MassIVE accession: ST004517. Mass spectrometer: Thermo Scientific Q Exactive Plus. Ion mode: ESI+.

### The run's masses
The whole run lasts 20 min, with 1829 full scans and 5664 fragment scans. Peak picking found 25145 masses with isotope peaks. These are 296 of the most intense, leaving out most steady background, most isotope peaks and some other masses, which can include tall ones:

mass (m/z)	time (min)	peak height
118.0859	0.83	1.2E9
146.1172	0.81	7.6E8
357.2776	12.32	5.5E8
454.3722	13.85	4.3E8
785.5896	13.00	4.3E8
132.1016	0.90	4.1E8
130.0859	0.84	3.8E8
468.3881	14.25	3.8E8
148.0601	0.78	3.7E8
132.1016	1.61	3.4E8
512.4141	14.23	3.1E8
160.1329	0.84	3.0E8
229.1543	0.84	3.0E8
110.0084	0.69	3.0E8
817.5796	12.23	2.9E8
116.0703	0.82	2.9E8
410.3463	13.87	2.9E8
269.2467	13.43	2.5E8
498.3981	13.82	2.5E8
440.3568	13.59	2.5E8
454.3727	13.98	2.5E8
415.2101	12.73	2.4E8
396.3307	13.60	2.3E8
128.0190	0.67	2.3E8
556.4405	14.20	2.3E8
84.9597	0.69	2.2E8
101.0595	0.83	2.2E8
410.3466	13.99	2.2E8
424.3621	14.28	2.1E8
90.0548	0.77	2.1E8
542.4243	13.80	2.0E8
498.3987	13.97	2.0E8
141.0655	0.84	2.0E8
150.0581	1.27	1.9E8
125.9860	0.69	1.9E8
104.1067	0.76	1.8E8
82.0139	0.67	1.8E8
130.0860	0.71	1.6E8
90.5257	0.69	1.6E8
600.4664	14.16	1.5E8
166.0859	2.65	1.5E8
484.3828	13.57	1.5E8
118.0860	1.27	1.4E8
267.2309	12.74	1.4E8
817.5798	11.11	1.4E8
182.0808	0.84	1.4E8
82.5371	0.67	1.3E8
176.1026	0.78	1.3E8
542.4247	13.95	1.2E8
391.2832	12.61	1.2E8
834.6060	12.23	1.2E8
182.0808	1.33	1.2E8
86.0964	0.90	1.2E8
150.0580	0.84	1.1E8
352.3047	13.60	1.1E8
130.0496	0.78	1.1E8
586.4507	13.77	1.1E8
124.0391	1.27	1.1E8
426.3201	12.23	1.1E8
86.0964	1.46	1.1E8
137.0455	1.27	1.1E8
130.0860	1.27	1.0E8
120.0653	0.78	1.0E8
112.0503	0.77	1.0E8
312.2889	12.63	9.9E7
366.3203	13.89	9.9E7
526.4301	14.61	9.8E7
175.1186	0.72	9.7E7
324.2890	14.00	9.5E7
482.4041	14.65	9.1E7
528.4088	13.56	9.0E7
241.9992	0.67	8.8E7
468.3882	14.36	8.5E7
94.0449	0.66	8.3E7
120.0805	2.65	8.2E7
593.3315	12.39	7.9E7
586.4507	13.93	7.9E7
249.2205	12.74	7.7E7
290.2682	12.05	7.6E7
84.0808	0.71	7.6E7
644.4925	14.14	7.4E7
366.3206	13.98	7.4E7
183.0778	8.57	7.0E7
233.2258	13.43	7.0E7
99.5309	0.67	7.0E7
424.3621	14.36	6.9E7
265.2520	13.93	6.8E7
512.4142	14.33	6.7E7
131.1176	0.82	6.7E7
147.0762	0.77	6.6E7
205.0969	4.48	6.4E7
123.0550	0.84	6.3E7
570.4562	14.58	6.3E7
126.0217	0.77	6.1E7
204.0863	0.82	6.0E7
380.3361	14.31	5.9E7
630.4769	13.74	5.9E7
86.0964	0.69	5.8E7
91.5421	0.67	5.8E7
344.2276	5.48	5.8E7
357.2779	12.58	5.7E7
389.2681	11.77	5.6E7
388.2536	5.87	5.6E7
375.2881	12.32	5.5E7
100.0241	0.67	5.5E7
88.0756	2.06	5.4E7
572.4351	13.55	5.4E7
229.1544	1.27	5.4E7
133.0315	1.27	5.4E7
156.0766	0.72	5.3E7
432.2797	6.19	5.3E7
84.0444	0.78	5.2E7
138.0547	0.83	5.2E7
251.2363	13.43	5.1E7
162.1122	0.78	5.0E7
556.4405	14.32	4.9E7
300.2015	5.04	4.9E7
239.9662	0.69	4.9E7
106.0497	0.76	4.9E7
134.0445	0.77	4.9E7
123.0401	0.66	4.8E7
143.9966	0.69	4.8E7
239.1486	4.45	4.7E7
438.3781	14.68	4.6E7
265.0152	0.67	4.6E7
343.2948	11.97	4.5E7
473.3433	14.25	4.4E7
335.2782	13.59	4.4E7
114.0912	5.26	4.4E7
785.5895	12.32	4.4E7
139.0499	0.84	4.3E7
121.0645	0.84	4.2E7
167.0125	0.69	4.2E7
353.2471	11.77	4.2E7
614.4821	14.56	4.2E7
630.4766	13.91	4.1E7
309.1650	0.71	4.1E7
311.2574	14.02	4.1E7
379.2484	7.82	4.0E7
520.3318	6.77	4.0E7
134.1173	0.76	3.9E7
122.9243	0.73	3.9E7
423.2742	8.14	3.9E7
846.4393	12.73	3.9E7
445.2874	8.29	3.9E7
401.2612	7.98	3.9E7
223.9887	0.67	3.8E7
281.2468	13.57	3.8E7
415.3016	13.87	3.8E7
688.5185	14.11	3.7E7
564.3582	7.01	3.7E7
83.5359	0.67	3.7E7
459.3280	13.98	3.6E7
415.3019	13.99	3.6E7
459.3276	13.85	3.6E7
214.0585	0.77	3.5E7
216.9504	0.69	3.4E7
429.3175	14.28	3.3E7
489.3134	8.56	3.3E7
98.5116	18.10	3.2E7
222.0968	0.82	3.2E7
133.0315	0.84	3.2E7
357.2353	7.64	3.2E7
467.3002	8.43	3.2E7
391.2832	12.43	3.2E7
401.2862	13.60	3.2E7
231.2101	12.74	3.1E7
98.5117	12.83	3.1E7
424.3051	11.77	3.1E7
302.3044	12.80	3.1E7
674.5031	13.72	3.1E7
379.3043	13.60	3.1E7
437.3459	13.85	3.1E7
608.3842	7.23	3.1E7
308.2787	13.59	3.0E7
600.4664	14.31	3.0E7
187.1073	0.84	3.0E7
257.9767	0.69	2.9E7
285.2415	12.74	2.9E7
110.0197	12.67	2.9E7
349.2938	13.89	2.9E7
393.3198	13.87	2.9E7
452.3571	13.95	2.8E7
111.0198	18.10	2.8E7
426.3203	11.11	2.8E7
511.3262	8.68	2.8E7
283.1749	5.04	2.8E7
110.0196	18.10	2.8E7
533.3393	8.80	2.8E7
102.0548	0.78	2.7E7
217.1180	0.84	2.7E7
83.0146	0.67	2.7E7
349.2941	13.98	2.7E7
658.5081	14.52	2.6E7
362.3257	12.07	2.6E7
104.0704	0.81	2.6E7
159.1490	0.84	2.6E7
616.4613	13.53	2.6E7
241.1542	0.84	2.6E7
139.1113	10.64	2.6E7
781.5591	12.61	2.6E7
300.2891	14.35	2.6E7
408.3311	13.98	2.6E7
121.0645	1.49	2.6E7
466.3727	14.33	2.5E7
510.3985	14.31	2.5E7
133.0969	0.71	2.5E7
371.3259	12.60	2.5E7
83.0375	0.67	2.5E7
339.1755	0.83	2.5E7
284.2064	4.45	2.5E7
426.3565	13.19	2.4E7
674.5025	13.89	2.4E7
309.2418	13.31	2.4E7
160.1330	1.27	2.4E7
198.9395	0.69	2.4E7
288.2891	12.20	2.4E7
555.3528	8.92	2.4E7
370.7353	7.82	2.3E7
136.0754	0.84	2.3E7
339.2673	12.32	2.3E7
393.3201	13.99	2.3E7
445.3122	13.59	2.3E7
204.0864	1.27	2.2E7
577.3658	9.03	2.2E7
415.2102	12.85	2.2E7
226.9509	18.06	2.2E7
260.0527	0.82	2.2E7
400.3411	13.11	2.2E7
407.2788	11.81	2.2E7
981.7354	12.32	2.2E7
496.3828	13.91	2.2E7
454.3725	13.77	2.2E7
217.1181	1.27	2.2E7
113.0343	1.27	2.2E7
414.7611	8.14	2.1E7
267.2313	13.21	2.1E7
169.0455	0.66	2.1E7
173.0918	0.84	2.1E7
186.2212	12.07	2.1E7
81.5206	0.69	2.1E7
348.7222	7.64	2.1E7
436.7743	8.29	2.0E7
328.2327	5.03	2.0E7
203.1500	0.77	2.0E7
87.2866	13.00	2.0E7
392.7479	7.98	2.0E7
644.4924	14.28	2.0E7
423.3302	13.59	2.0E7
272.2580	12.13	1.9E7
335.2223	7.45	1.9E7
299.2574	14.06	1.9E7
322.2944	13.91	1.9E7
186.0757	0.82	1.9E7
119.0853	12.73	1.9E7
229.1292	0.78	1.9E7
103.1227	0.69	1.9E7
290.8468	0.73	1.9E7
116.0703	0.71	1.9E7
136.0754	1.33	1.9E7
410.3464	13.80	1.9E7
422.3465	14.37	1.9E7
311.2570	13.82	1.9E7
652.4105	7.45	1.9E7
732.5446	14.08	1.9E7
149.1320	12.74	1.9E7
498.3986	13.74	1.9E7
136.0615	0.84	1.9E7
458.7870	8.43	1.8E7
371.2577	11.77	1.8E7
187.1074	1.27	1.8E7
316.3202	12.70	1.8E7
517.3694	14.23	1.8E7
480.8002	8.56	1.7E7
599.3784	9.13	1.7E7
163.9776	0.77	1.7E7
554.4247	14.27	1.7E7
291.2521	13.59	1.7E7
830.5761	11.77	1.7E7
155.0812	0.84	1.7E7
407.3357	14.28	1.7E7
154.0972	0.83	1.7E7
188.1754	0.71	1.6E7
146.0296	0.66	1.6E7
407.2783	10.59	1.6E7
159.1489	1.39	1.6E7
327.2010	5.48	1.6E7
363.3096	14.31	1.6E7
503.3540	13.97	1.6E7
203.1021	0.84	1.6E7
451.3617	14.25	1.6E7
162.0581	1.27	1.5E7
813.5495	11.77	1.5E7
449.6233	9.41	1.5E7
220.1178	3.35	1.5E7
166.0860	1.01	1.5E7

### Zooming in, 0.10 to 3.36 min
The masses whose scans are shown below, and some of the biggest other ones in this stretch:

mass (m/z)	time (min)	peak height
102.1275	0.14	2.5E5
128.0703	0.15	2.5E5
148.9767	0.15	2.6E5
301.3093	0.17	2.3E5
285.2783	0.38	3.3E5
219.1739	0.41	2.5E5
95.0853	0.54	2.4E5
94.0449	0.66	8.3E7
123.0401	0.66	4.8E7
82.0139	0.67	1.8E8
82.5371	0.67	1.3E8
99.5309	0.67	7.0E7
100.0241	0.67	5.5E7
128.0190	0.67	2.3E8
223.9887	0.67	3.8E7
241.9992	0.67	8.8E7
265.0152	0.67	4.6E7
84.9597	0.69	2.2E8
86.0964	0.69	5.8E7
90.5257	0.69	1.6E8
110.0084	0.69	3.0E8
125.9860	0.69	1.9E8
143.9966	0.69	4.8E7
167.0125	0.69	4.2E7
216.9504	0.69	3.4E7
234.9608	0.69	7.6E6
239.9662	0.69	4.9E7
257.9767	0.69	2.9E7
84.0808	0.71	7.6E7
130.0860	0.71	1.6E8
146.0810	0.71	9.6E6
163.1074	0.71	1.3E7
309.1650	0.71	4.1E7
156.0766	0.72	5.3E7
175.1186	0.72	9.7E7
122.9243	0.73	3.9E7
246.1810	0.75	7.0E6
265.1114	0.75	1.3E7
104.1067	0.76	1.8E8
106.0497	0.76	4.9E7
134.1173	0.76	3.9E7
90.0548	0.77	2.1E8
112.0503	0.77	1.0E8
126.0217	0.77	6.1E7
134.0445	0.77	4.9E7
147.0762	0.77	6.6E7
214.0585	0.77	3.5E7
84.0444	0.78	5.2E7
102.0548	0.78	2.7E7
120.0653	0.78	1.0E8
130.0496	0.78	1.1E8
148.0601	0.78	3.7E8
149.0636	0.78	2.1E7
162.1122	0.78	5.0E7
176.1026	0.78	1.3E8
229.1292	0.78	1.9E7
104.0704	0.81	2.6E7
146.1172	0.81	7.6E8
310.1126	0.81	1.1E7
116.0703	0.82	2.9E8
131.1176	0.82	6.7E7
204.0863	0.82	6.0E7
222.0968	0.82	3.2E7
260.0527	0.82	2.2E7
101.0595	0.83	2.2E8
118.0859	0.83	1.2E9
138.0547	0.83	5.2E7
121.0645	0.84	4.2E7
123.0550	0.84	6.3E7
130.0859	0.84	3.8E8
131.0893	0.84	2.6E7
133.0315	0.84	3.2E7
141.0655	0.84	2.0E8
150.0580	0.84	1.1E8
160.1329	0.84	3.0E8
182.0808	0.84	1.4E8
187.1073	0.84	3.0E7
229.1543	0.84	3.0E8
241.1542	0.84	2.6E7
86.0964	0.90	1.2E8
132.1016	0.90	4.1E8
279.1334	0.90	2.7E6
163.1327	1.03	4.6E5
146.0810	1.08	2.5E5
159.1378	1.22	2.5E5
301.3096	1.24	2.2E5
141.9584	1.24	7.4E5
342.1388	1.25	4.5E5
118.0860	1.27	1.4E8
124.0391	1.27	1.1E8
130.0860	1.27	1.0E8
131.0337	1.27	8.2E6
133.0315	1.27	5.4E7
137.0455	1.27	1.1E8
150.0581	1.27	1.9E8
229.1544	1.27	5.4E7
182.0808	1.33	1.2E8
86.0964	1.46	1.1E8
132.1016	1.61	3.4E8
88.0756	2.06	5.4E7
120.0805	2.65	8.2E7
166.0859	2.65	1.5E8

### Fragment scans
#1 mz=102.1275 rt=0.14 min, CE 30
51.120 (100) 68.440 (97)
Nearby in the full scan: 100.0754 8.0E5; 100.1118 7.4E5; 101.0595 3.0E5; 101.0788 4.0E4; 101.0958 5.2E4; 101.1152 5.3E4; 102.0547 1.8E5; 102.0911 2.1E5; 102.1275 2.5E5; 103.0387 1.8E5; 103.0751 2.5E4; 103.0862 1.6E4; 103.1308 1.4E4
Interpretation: Tentative composition C6H16N+. A better scan would help confirm this. Much of the strong signal is not assigned to this ion. The spectrum may be mixed.

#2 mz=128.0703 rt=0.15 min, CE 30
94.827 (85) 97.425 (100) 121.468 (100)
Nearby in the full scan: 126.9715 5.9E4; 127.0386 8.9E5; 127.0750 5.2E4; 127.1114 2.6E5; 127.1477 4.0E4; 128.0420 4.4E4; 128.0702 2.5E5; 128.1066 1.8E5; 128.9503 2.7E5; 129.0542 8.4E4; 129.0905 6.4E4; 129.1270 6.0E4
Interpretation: Tentative composition C6H10NO2+. Another ion of the same compound would help confirm this. Much of the strong signal is not assigned to this ion. The spectrum may be mixed.

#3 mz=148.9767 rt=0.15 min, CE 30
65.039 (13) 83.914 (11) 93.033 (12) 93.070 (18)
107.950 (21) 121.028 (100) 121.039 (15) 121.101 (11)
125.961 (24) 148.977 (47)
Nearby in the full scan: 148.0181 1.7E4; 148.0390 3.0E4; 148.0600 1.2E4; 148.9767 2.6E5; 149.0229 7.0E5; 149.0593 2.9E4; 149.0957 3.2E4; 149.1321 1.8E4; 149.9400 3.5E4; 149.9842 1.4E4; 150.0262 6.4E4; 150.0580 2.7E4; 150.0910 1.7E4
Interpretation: Likely inorganic or metal-containing ion. A better scan would help confirm this. The spectrum may be mixed.

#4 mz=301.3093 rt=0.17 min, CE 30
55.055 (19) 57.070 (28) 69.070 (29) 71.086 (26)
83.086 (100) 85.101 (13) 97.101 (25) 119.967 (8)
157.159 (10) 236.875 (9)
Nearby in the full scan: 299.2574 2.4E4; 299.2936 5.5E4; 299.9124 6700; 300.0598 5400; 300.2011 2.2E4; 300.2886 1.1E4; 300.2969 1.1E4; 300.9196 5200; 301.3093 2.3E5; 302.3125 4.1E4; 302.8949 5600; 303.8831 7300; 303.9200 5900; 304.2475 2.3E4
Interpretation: Tentative composition C19H41O2+.
Peak formulas, by exact mass: 157.159 = C10H21O+ (C9H20O lost); 97.101 = C7H13+; 85.101 = C6H13+; 83.086 = C6H11+; 71.086 = C5H11+; 69.070 = C5H9+; 57.070 = C4H9+; 55.055 = C4H7+
Ranked candidates for C19H40O2 [M+H]+: nonadecane-1,10-diol, CCCCCCCCCC(O)CCCCCCCCCO (0.07); nonadecane-1,12-diol, CCCCCCCC(O)CCCCCCCCCCCO (0.05); 10-nonoxydecan-1-ol, CCCCCCCCCOCCCCCCCCCCO (0.03); not listed (0.85)

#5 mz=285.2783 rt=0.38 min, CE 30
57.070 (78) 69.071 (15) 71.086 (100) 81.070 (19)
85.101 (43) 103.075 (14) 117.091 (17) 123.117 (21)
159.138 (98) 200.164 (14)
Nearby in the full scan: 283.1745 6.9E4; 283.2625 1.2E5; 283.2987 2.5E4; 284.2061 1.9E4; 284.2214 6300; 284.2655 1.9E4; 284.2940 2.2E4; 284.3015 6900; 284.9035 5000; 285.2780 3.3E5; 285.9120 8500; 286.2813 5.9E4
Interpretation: Composition C18H37O2+; not identified further. Likely class: Fatty Acyls.
Peak formulas, by exact mass: 159.138 = C9H19O2+ (C9H18 lost); 123.117 = C9H15+; 117.091 = C6H13O2+ (C12H24 lost); 103.075 = C5H11O2+ (C13H26 lost); 85.101 = C6H13+; 81.070 = C6H9+; 71.086 = C5H11+; 69.071 = C5H9+; 57.070 = C4H9+
Ranked candidates for C18H36O2 [M+H]+: 7-Methyloctyl 7-methyloctanoate, CC(C)CCCCCCOC(=O)CCCCCC(C)C (0.07); nonyl 7-methyloctanoate, CCCCCCCCCOC(=O)CCCCCC(C)C (0.04); not listed (0.89)

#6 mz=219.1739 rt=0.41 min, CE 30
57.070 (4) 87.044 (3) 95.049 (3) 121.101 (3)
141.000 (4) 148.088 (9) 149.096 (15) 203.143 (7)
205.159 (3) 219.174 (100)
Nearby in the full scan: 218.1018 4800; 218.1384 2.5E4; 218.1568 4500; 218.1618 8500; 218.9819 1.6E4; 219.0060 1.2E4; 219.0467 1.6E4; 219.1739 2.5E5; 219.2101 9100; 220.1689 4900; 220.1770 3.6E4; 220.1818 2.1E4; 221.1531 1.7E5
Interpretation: Composition C15H23O+; not identified further.
Peak formulas, by exact mass: 219.174 = C15H23O+ (precursor); 205.159 = C14H21O+ (CH2 lost); 203.143 = C14H19O+ (CH4 lost); 149.096 = C10H13O+ (C5H10 lost); 148.088 = C10H12O+•; 121.101 = C9H13+ (C6H10O lost); 95.049 = C6H7O+ (C9H16 lost); 57.070 = C4H9+ (C11H14O lost)

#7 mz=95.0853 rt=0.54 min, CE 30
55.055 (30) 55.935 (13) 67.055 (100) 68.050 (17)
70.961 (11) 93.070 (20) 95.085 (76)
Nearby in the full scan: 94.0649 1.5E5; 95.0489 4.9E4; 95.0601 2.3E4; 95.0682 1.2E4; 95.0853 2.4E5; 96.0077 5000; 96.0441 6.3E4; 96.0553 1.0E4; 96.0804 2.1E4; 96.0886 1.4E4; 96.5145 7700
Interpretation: Composition C7H11+; not identified further.
Peak formulas, by exact mass: 95.085 = C7H11+ (precursor); 67.055 = C5H7+ (C2H4 lost); 55.055 = C4H7+ (C3H4 lost)

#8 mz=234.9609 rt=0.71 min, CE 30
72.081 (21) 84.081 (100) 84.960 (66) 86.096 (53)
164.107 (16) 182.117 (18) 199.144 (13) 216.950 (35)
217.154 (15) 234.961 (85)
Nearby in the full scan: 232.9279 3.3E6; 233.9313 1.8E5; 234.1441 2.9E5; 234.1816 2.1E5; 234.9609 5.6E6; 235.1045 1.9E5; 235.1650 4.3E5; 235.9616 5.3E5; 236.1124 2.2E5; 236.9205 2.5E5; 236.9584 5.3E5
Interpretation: Losses from the precursor: H2O to 216.950. Formula: undetermined. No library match.

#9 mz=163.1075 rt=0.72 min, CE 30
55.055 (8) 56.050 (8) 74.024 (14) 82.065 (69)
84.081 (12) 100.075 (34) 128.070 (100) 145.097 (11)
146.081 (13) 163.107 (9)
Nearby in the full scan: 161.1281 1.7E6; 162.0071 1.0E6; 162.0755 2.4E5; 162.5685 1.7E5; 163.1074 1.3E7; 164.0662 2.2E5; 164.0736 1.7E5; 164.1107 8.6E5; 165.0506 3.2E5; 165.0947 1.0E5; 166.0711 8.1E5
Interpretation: Neutral formula C6H14N2O3 ([M+H]+); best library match 5-hydroxylysine, SMILES NCC(O)CCC(N)C(=O)O.
Peak formulas, by exact mass: 163.107 = C6H15N2O3+ (precursor); 146.081 = C6H12NO3+ (NH3 lost); 145.097 = C6H13N2O2+ (H2O lost); 128.070 = C6H10NO2+ (H2O + NH3 lost); 100.075 = C5H10NO+ (CH5NO2 lost); 84.081 = C5H10N+ (CH5NO3 lost); 82.065 = C5H8N+; 74.024 = C2H4NO2+ (C4H11NO lost); 56.050 = C3H6N+ (C3H9NO3 lost); 55.055 = C4H7+ (C2H8N2O3 lost)

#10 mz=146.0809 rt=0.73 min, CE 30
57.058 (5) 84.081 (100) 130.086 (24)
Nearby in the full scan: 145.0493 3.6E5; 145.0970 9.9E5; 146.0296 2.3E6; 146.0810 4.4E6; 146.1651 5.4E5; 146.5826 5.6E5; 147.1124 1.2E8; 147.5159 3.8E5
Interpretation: Appears at about the same time as scan 9, and the two masses fit one molecule, C6H14N2O3, as [M+H]+ there and [M+H-NH3]+ here. That would make the ion C6H12NO3+.
Peak formulas, by exact mass: 84.081 = C5H10N+ (CH2O3 lost)

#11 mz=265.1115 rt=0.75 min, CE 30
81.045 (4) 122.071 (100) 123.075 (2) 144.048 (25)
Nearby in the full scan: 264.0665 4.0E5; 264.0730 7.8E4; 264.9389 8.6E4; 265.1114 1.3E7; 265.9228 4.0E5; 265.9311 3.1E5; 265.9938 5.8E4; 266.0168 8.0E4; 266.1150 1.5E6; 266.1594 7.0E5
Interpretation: Composition C12H17N4OS+; not identified further.
Peak formulas, by exact mass: 144.048 = C6H10NOS+ (C6H7N3 lost); 122.071 = C6H8N3+ (C6H9NOS lost)

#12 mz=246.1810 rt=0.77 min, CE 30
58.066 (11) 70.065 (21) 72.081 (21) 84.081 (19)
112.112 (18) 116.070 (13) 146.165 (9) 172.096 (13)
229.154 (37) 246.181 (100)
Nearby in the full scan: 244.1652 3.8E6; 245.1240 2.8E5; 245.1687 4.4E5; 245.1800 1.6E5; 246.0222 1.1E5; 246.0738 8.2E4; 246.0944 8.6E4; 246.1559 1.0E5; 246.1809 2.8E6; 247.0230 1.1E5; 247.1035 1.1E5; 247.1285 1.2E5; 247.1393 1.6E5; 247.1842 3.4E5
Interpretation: Ion C11H24N3O3+, likely [M+H]+ of C11H23N3O3; structure open.
Peak formulas, by exact mass: 246.181 = C11H24N3O3+ (precursor); 229.154 = C11H21N2O3+ (NH3 lost); 172.096 = C8H14NO3+ (C3H10N2 lost); 146.165 = C7H20N3+ (C4H4O3 lost); 116.070 = C5H10NO2+ (C6H14N2O lost); 112.112 = C7H14N+ (C4H10N2O3 lost); 84.081 = C5H10N+ (C6H14N2O3 lost); 72.081 = C4H10N+ (C7H14N2O3 lost); 70.065 = C4H8N+ (C7H16N2O3 lost); 58.066 = C3H8N+ (C8H16N2O3 lost)
Ranked candidates for C11H23N3O3 [M+H]+: N8-succinylspermidine, NCCCNCCCCNC(=O)CCC(=O)O (0.45); not listed (0.55)

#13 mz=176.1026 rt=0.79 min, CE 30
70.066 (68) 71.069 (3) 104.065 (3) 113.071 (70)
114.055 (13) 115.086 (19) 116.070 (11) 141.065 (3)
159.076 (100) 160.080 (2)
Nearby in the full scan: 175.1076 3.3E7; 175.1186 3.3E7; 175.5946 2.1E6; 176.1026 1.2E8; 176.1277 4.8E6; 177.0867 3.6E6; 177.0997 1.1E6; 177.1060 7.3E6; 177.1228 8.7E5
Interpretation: [M+H]+, C6H13N3O3, NC(=O)NCCCC(N)C(=O)O, Citrulline [level 2].
Peak formulas, by exact mass: 159.076 = C6H11N2O3+ (NH3 lost); 141.065 = C6H9N2O2+ (H2O + NH3 lost); 116.070 = C5H10NO2+ (CH4N2O lost); 115.086 = C5H11N2O+ (CH3NO2 lost); 114.055 = C5H8NO2+ (CH6N2O lost); 113.071 = C5H9N2O+ (CH5NO2 lost); 70.066 = C4H8N+ (C2H6N2O3 lost)

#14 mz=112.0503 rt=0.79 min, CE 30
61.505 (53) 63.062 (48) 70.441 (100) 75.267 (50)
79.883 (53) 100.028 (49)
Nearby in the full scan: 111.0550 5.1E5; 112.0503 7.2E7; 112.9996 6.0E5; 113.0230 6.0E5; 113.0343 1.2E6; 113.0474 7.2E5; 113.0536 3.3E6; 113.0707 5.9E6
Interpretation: Tentative composition C4H6N3O+. Much of the strong signal is not assigned to this ion.

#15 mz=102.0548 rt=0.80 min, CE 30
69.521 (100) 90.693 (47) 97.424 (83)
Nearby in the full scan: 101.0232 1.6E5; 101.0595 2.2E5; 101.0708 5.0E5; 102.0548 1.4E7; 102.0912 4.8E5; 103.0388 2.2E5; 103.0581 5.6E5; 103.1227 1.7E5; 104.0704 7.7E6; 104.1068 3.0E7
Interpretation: Composition C4H8NO2+; not identified further. Possibly formed in the source. Much of the strong signal is not assigned to this ion.

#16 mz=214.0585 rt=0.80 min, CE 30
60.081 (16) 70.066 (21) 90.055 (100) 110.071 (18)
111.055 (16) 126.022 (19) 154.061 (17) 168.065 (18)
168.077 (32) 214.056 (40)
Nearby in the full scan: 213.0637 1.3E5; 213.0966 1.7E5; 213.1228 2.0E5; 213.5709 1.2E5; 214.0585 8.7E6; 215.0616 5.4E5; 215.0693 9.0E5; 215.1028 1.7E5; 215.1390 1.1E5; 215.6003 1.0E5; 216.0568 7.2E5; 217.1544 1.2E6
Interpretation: Appears at about the same time as scan 13, and the two masses fit one molecule, C6H13N3O3, as [M+H]+ there and [M+K]+ here. Likely Citrulline, NC(=O)NCCCC(N)C(=O)O (C6H13N3O3, [M+K]+). Another ion of the same compound would help confirm this.
Peak formulas, by exact mass: 214.056 = C6H13KN3O3+ (precursor); 111.055 = C5H7N2O+; 110.071 = C5H8N3+; 90.055 = C3H8NO2+ (C3H5KN2O lost); 70.066 = C4H8N+ (C2H5KN2O3 lost); 60.081 = C3H10N+ (C3H3KN2O3 lost)

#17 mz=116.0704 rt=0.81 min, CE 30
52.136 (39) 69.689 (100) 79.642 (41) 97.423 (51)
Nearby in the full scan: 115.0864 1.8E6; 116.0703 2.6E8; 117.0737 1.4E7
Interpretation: Composition C5H10NO2+; not identified further. Possibly formed in the source. Much of the strong signal is not assigned to this ion.

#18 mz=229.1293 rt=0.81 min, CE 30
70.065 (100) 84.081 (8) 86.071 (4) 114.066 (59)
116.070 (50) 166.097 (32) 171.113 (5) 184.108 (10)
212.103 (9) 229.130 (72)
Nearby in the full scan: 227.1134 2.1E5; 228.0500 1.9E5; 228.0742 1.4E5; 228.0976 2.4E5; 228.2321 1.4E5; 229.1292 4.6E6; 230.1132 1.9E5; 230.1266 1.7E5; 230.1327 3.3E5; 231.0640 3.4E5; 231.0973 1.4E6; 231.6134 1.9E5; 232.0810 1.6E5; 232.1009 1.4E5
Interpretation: [M+H]+ of C9H16N4O3. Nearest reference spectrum N(delta)-(5-Methyl-4-oxo-2-imidazolin-2-yl)ornithine, CC1N=C(NCCCC(N)C(=O)O)NC1=O; the fit is partial, so an isomer is as likely. The spectrum does not separate it from Cc1[nH]c(NCCCC(N)C(=O)O)nc1O.
Peak formulas, by exact mass: 229.130 = C9H17N4O3+ (precursor); 212.103 = C9H14N3O3+ (NH3 lost); 184.108 = C8H14N3O2+ (CH3NO lost); 166.097 = C8H12N3O+ (CH5NO2 lost); 116.070 = C5H10NO2+ (C4H7N3O lost); 114.066 = C4H8N3O+ (C5H9NO2 lost); 86.071 = C3H8N3+ (C6H9NO3 lost); 70.065 = C4H8N+ (C5H9N3O3 lost)

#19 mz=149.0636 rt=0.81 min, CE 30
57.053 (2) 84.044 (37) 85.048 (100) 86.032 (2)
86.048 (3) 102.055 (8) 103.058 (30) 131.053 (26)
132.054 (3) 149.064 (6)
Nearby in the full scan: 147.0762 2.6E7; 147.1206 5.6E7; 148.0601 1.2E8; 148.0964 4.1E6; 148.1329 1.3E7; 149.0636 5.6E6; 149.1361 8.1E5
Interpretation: Composition C5H10NO4+; not identified further. What was isolated is the M+1 isotope of that ion.

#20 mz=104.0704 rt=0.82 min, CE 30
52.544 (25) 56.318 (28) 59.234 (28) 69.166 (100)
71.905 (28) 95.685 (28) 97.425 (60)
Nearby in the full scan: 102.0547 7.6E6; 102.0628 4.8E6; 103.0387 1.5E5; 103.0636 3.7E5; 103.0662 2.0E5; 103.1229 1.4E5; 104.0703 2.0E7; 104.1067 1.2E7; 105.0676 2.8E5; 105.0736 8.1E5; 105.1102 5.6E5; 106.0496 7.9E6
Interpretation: Tentative composition C4H10NO2+. Possibly formed in the source. Much of the strong signal is not assigned to this ion.

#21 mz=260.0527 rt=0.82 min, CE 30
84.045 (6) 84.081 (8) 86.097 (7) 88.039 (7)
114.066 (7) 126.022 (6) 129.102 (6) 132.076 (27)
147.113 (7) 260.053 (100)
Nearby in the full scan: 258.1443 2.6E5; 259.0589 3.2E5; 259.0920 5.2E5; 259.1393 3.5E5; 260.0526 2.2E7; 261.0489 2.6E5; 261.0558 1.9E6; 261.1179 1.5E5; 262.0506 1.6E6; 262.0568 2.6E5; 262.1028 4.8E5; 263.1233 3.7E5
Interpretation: Composition C8H15KNO6+; not identified further. Another ion of the same compound would help confirm this.

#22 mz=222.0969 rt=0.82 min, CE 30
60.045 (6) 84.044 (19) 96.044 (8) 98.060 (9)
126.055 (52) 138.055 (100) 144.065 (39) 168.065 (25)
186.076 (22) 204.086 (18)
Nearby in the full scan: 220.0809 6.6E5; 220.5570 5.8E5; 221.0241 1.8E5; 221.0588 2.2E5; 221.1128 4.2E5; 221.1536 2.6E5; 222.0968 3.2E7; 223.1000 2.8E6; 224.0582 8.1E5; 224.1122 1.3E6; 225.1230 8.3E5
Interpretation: Appears at about the same time as scan 21, and the two masses fit one molecule, C8H15NO6, as [M+K]+ there and [M+H]+ here. Putatively N-acetylglucosamine (C8H15NO6, [M+H]+): OC1C(CO)OC(O)C(N=C(C)O)C1O Ambiguous: N-Acetyl-D-Mannosamine (CC(O)=NC(C=O)C(O)C(O)C(O)CO) fits too.
Peak formulas, by exact mass: 204.086 = C8H14NO5+ (H2O lost); 186.076 = C8H12NO4+ (2 H2O lost); 168.065 = C8H10NO3+ (3 H2O lost); 144.065 = C6H10NO3+ (C2H6O3 lost); 138.055 = C7H8NO2+; 126.055 = C6H8NO2+; 98.060 = C5H8NO+ (C3H8O5 lost); 96.044 = C5H6NO+; 84.044 = C4H6NO+ (C4H10O5 lost); 60.045 = C2H6NO+ (C6H10O5 lost)

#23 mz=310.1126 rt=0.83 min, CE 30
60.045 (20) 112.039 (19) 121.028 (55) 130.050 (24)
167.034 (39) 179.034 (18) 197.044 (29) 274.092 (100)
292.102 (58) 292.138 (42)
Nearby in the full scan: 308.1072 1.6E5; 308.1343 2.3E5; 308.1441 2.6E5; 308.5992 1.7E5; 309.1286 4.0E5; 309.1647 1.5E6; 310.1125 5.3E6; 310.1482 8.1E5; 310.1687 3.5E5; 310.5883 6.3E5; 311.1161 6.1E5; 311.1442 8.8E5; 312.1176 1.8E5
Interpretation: C11H19NO9, seen as [M+H]+. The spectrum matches N-acetylneuraminate, CC(=O)NC1C(O)CC(O)(C(=O)O)OC1C(O)C(O)CO (MSI level 2). Could also be Aceneuramic acid (CC(=O)NC(C(O)CC(=O)C(=O)O)C(O)C(O)C(O)CO).
Peak formulas, by exact mass: 292.102 = C11H18NO8+ (H2O lost); 274.092 = C11H16NO7+ (2 H2O lost); 197.044 = C9H9O5+; 179.034 = C9H7O4+; 167.034 = C8H7O4+; 130.050 = C5H8NO3+ (C6H12O6 lost); 121.028 = C7H5O2+; 112.039 = C5H6NO2+ (C6H14O7 lost); 60.045 = C2H6NO+

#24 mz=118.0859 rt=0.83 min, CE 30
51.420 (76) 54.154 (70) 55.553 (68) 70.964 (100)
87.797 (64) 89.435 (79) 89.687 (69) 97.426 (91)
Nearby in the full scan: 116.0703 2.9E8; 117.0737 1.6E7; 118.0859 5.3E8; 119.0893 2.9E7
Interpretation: Tentative composition C5H12NO2+. Possibly formed in the source. Much of the strong signal is not assigned to this ion.

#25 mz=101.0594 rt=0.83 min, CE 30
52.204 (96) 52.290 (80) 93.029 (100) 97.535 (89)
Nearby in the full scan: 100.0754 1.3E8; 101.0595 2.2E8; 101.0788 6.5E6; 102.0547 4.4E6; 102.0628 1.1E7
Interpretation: Tentative composition C5H9O2+. A better scan would help confirm this. Much of the strong signal is not assigned to this ion.

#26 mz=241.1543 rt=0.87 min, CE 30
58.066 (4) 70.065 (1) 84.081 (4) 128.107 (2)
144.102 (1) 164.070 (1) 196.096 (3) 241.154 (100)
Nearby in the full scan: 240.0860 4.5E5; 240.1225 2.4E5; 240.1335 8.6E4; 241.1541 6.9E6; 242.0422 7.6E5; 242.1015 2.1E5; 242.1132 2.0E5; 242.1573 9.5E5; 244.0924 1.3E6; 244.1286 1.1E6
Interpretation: Composition C12H21N2O3+; not identified further. Likely class: Carboxylic acids and derivatives.
Peak formulas, by exact mass: 241.154 = C12H21N2O3+ (precursor); 196.096 = C10H14NO3+ (C2H7N lost); 164.070 = C9H10NO2+; 144.102 = C7H14NO2+ (C5H7NO lost); 128.107 = C7H14NO+ (C5H7NO2 lost); 84.081 = C5H10N+ (C7H11NO3 lost); 70.065 = C4H8N+ (C8H13NO3 lost); 58.066 = C3H8N+ (C9H13NO3 lost)

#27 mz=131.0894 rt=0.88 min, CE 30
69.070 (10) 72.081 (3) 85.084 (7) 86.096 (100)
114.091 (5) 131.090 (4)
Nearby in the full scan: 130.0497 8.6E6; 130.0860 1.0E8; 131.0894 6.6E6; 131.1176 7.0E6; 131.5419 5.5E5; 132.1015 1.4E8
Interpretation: Composition C6H12NO2+; not identified further. What was isolated is the M+1 isotope of that ion. The spectrum may be mixed.

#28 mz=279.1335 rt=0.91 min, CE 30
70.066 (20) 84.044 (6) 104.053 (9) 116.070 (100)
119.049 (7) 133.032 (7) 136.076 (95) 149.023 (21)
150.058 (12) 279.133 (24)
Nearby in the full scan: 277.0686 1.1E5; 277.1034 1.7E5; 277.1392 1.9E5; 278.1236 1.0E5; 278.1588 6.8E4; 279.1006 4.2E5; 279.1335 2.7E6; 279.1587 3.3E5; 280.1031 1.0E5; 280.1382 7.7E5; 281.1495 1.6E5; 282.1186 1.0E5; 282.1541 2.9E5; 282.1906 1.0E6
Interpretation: Ion C14H19N2O4+, likely [M+H]+ of C14H18N2O4; structure open.
Peak formulas, by exact mass: 279.133 = C14H19N2O4+ (precursor); 149.023 = C8H5O3+ (C6H14N2O lost); 136.076 = C8H10NO+ (C6H9NO3 lost); 119.049 = C8H7O+ (C6H12N2O3 lost); 116.070 = C5H10NO2+ (C9H9NO2 lost); 84.044 = C4H6NO+ (C10H13NO3 lost); 70.066 = C4H8N+

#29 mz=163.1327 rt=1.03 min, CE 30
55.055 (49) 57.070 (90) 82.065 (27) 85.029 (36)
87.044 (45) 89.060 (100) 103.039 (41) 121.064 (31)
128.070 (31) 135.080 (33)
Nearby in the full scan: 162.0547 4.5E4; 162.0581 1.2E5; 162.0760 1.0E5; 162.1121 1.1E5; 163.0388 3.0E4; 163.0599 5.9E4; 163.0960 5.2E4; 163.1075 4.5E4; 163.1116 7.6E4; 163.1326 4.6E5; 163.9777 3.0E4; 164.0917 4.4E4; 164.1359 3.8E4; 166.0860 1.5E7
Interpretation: Composition C8H19O3+; not identified further.
Peak formulas, by exact mass: 89.060 = C4H9O2+ (C4H10O lost); 87.044 = C4H7O2+; 57.070 = C4H9+ (C4H10O3 lost); 55.055 = C4H7+

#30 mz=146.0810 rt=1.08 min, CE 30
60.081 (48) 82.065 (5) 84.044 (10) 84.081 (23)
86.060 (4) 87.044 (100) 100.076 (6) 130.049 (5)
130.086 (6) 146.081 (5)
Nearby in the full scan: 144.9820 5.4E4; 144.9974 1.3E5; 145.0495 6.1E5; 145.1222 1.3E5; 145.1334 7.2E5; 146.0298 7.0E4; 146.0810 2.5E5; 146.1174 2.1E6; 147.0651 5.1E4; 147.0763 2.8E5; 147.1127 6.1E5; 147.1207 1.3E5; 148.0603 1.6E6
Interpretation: Composition C6H12NO3+; not identified further.
Peak formulas, by exact mass: 146.081 = C6H12NO3+ (precursor); 130.049 = C5H8NO3+ (CH4 lost); 100.076 = C5H10NO+ (CH2O2 lost); 87.044 = C4H7O2+ (C2H5NO lost); 84.081 = C5H10N+ (CH2O3 lost); 84.044 = C4H6NO+ (C2H6O2 lost); 82.065 = C5H8N+ (CH2O2 + H2O lost); 60.081 = C3H10N+ (C3H2O3 lost)

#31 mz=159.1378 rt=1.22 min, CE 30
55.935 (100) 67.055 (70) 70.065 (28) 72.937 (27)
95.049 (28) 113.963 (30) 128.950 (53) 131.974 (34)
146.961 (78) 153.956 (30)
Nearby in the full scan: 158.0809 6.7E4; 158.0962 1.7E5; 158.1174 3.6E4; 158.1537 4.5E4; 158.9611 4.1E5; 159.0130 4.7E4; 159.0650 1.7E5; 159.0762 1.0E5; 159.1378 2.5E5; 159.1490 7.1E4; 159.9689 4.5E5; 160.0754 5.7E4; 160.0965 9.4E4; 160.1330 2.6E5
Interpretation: Likely inorganic or metal-containing ion. The spectrum may be mixed.

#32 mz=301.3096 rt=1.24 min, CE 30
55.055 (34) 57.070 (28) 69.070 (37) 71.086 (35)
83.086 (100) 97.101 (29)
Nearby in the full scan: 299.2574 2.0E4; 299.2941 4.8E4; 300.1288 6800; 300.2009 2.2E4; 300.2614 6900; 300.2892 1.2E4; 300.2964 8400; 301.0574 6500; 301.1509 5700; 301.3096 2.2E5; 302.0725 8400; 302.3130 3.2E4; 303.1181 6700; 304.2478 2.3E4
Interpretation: Tentative composition C19H41O2+.
Peak formulas, by exact mass: 97.101 = C7H13+; 83.086 = C6H11+; 71.086 = C5H11+; 69.070 = C5H9+; 57.070 = C4H9+; 55.055 = C4H7+
Ranked candidates for C19H40O2 [M+H]+: nonadecane-1,10-diol, CCCCCCCCCC(O)CCCCCCCCCO (0.07); nonadecane-1,12-diol, CCCCCCCC(O)CCCCCCCCCCCO (0.05); 10-nonoxydecan-1-ol, CCCCCCCCCOCCCCCCCCCCO (0.03); not listed (0.85)

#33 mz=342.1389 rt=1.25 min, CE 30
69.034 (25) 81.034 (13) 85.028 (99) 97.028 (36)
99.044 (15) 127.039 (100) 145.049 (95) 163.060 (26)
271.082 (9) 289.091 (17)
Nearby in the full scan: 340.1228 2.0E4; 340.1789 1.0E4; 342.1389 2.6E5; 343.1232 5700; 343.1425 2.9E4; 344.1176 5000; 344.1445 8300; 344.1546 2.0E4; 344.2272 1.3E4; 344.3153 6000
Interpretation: Ion C12H24NO10+, likely [M+NH4]+ of C12H20O10; structure open.
Peak formulas, by exact mass: 289.091 = C12H17O8+ (2 H2O + NH3 lost); 271.082 = C12H15O7+; 163.060 = C6H11O5+ (C6H13NO5 lost); 145.049 = C6H9O4+ (C6H15NO6 lost); 127.039 = C6H7O3+; 99.044 = C5H7O2+; 97.028 = C5H5O2+; 85.028 = C4H5O2+; 81.034 = C5H5O+; 69.034 = C4H5O+
Ranked candidates for C12H20O10 [M+NH4]+: bis-fructose 2',1:2,1'-dianhydride, OCC1OC2(COC3(CO2)OC(CO)C(O)C3O)C(O)C1O (0.11); OCC1OC(O)C(O)C(O)C1OC1OC2COC(C2O)C1O (0.10); OCC1OC2OCC3(OCC(O)C(O)C3O)OC2C(O)C1O (0.10); OCC1OC2OC3C(OC(CO)C(O)C3O)OC2C(O)C1O (0.10); OCC1OC2OCC3(OC(CO)C(O)C3O)OC2C(O)C1O (0.09); not listed (0.50)

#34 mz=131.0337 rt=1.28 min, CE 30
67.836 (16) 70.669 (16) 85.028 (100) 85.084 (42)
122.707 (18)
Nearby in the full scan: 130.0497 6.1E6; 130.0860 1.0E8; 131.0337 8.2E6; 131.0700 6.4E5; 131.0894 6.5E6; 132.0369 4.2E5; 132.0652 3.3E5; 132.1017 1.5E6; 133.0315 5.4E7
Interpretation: Composition C5H7O4+; not identified further. Another ion of the same compound would help confirm this. The spectrum may be mixed.
Peak formulas, by exact mass: 85.028 = C4H5O2+ (CH2O2 lost)

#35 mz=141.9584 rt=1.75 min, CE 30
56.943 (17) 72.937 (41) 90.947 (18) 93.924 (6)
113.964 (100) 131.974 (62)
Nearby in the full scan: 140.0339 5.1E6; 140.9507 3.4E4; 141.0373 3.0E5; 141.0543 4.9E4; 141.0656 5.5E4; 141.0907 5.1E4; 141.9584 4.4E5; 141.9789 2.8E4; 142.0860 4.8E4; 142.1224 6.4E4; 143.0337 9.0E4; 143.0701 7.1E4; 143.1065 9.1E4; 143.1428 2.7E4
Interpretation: Likely inorganic or metal-containing ion.

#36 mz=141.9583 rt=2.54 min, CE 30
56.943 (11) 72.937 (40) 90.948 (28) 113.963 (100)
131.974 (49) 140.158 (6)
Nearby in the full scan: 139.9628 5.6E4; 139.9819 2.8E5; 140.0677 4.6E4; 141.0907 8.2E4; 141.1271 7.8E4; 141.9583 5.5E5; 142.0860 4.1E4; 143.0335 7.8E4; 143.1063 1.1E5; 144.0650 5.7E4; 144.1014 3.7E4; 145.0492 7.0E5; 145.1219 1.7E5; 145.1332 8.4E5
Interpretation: Likely inorganic or metal-containing ion.

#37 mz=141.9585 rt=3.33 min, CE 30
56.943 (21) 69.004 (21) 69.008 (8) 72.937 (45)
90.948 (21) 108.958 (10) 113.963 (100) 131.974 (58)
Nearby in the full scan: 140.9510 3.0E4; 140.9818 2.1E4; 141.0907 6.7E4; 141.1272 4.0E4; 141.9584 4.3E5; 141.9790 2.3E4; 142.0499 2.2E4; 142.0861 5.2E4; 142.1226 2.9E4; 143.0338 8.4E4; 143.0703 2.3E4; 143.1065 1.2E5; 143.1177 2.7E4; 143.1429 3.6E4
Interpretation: Likely inorganic or metal-containing ion.

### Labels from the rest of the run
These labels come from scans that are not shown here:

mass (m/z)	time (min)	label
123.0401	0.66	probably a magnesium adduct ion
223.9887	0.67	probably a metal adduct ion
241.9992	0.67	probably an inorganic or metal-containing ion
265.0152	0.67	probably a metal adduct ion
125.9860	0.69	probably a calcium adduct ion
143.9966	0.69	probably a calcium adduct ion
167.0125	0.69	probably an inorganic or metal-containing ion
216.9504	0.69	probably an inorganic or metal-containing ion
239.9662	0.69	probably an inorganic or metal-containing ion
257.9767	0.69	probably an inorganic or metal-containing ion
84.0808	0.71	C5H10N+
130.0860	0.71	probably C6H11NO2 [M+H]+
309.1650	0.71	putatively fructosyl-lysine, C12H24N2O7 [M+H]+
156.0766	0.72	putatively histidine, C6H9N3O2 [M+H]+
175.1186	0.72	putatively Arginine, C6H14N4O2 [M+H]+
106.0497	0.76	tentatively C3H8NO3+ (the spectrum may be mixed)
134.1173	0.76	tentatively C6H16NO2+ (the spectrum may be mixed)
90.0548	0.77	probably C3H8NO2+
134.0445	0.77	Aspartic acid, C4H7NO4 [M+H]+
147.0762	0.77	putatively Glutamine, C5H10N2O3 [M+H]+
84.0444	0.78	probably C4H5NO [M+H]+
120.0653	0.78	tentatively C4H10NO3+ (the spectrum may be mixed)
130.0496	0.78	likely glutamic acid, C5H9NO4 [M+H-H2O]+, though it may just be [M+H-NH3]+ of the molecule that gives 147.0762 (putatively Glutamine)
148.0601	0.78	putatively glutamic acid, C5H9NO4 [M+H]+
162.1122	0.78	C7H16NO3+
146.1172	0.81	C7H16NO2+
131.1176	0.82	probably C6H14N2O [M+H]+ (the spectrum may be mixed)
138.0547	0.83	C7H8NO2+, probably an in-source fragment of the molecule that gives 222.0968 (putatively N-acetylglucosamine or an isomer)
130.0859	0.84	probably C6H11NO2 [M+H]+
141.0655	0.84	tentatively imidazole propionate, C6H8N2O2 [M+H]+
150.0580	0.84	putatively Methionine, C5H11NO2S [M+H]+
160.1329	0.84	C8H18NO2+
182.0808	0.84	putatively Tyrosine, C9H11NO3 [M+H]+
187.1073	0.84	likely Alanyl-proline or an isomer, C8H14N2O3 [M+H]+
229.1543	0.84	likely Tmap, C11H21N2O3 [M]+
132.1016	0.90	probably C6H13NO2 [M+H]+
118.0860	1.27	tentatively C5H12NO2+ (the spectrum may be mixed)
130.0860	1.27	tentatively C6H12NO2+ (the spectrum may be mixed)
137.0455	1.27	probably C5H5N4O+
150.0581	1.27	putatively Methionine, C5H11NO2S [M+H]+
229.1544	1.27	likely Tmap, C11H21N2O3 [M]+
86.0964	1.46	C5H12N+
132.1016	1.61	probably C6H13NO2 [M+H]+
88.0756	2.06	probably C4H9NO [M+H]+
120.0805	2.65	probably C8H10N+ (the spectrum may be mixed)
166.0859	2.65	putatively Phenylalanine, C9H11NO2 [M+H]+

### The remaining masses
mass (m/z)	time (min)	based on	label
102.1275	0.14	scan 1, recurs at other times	tentatively C6H16N+ (the spectrum may be mixed) (perhaps background, or a peak's tail)
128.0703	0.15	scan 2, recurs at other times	tentatively C6H10NO2+ (the spectrum may be mixed) (perhaps background, or a peak's tail)
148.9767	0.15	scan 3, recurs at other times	probably an inorganic or metal-containing ion (perhaps background, or a peak's tail)
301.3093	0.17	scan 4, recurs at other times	tentatively C19H41O2+ (perhaps background, or a peak's tail)
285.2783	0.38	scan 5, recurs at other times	C18H37O2+ (perhaps background, or a peak's tail)
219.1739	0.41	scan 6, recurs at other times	C15H23O+ (perhaps background, or a peak's tail)
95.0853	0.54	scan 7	C7H11+
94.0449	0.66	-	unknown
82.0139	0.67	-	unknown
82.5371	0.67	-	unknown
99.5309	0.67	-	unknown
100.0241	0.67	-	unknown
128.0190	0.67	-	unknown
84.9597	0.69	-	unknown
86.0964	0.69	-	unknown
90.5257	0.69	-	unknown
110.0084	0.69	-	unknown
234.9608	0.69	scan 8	unknown
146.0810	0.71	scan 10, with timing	probably [M+H-NH3]+ of the molecule that gives 163.1074 (putatively 5-hydroxylysine)
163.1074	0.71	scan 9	putatively 5-hydroxylysine, C6H14N2O3 [M+H]+
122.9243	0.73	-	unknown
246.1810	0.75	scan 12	probably C11H23N3O3 [M+H]+
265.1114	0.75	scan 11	C12H17N4OS+
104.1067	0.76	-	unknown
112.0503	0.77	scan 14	tentatively C4H6N3O+ (the spectrum may be mixed)
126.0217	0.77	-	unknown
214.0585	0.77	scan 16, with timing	probably [M+K]+ of the molecule that gives 176.1026 (putatively Citrulline)
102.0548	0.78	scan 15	probably C4H8NO2+ (the spectrum may be mixed)
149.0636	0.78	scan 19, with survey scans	probably an isotope peak of 148.0601
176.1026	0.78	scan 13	putatively Citrulline, C6H13N3O3 [M+H]+
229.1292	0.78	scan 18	tentatively N(delta)-(5-Methyl-4-oxo-2-imidazolin-2-yl)ornithine or an isomer, C9H16N4O3 [M+H]+
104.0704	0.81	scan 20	tentatively C4H10NO2+ (the spectrum may be mixed)
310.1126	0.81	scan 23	putatively N-acetylneuraminate or an isomer, C11H19NO9 [M+H]+
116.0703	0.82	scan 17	probably C5H10NO2+ (the spectrum may be mixed)
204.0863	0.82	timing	probably [M+H-H2O]+ of the molecule that gives 222.0968 (putatively N-acetylglucosamine or an isomer)
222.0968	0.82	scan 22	putatively N-acetylglucosamine or an isomer, C8H15NO6 [M+H]+
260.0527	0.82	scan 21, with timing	probably [M+K]+ of the molecule that gives 222.0968 (putatively N-acetylglucosamine or an isomer)
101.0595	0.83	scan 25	tentatively C5H9O2+ (the spectrum may be mixed)
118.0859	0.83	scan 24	tentatively C5H12NO2+ (the spectrum may be mixed)
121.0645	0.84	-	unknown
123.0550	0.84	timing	probably [M+H-H2O]+ of the molecule that gives 141.0655 (tentatively imidazole propionate)
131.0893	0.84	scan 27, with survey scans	probably an isotope peak of 130.0859
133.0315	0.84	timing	probably [M+H-NH3]+ of the molecule that gives 150.0580 (putatively Methionine)
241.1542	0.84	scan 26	C12H21N2O3+
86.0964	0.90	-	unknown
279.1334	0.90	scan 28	probably C14H18N2O4 [M+H]+
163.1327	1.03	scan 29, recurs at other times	C8H19O3+ (perhaps background, or a peak's tail)
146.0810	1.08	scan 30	C6H12NO3+
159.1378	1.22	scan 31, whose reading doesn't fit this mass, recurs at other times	unknown (perhaps background, or a peak's tail)
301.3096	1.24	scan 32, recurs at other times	tentatively C19H41O2+ (perhaps background, or a peak's tail)
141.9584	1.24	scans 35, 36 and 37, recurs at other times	probably an inorganic or metal-containing ion (perhaps background, or a peak's tail)
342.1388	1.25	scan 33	probably C12H20O10 [M+NH4]+
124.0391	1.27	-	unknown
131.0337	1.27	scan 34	probably C5H7O4+ (the spectrum may be mixed)
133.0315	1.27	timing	probably [M+H-NH3]+ of the molecule that gives 150.0581 (putatively Methionine)
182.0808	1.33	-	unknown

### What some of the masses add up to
- At 0.71 min, 2 masses probably come from one molecule, putatively 5-hydroxylysine (C6H14N2O3): 163.1074 [M+H]+ and 146.0810 [M+H-NH3]+.
- At 0.78 min, 2 masses probably come from one molecule, putatively Citrulline (C6H13N3O3): 176.1026 [M+H]+ and 214.0585 [M+K]+.
- At 0.82 min, 4 masses probably come from one molecule, putatively N-acetylglucosamine or an isomer (C8H15NO6): 222.0968 [M+H]+, 260.0527 [M+K]+, 204.0863 [M+H-H2O]+ and 138.0547 fragment.
- At 0.84 min, 2 masses probably come from one molecule, putatively Methionine (C5H11NO2S): 150.0580 [M+H]+ and 133.0315 [M+H-NH3]+.
- At 0.84 min, 2 masses probably come from one molecule, tentatively imidazole propionate (C6H8N2O2): 141.0655 [M+H]+ and 123.0550 [M+H-H2O]+.
- At 1.27 min, 2 masses probably come from one molecule, putatively Methionine (C5H11NO2S): 150.0581 [M+H]+ and 133.0315 [M+H-NH3]+.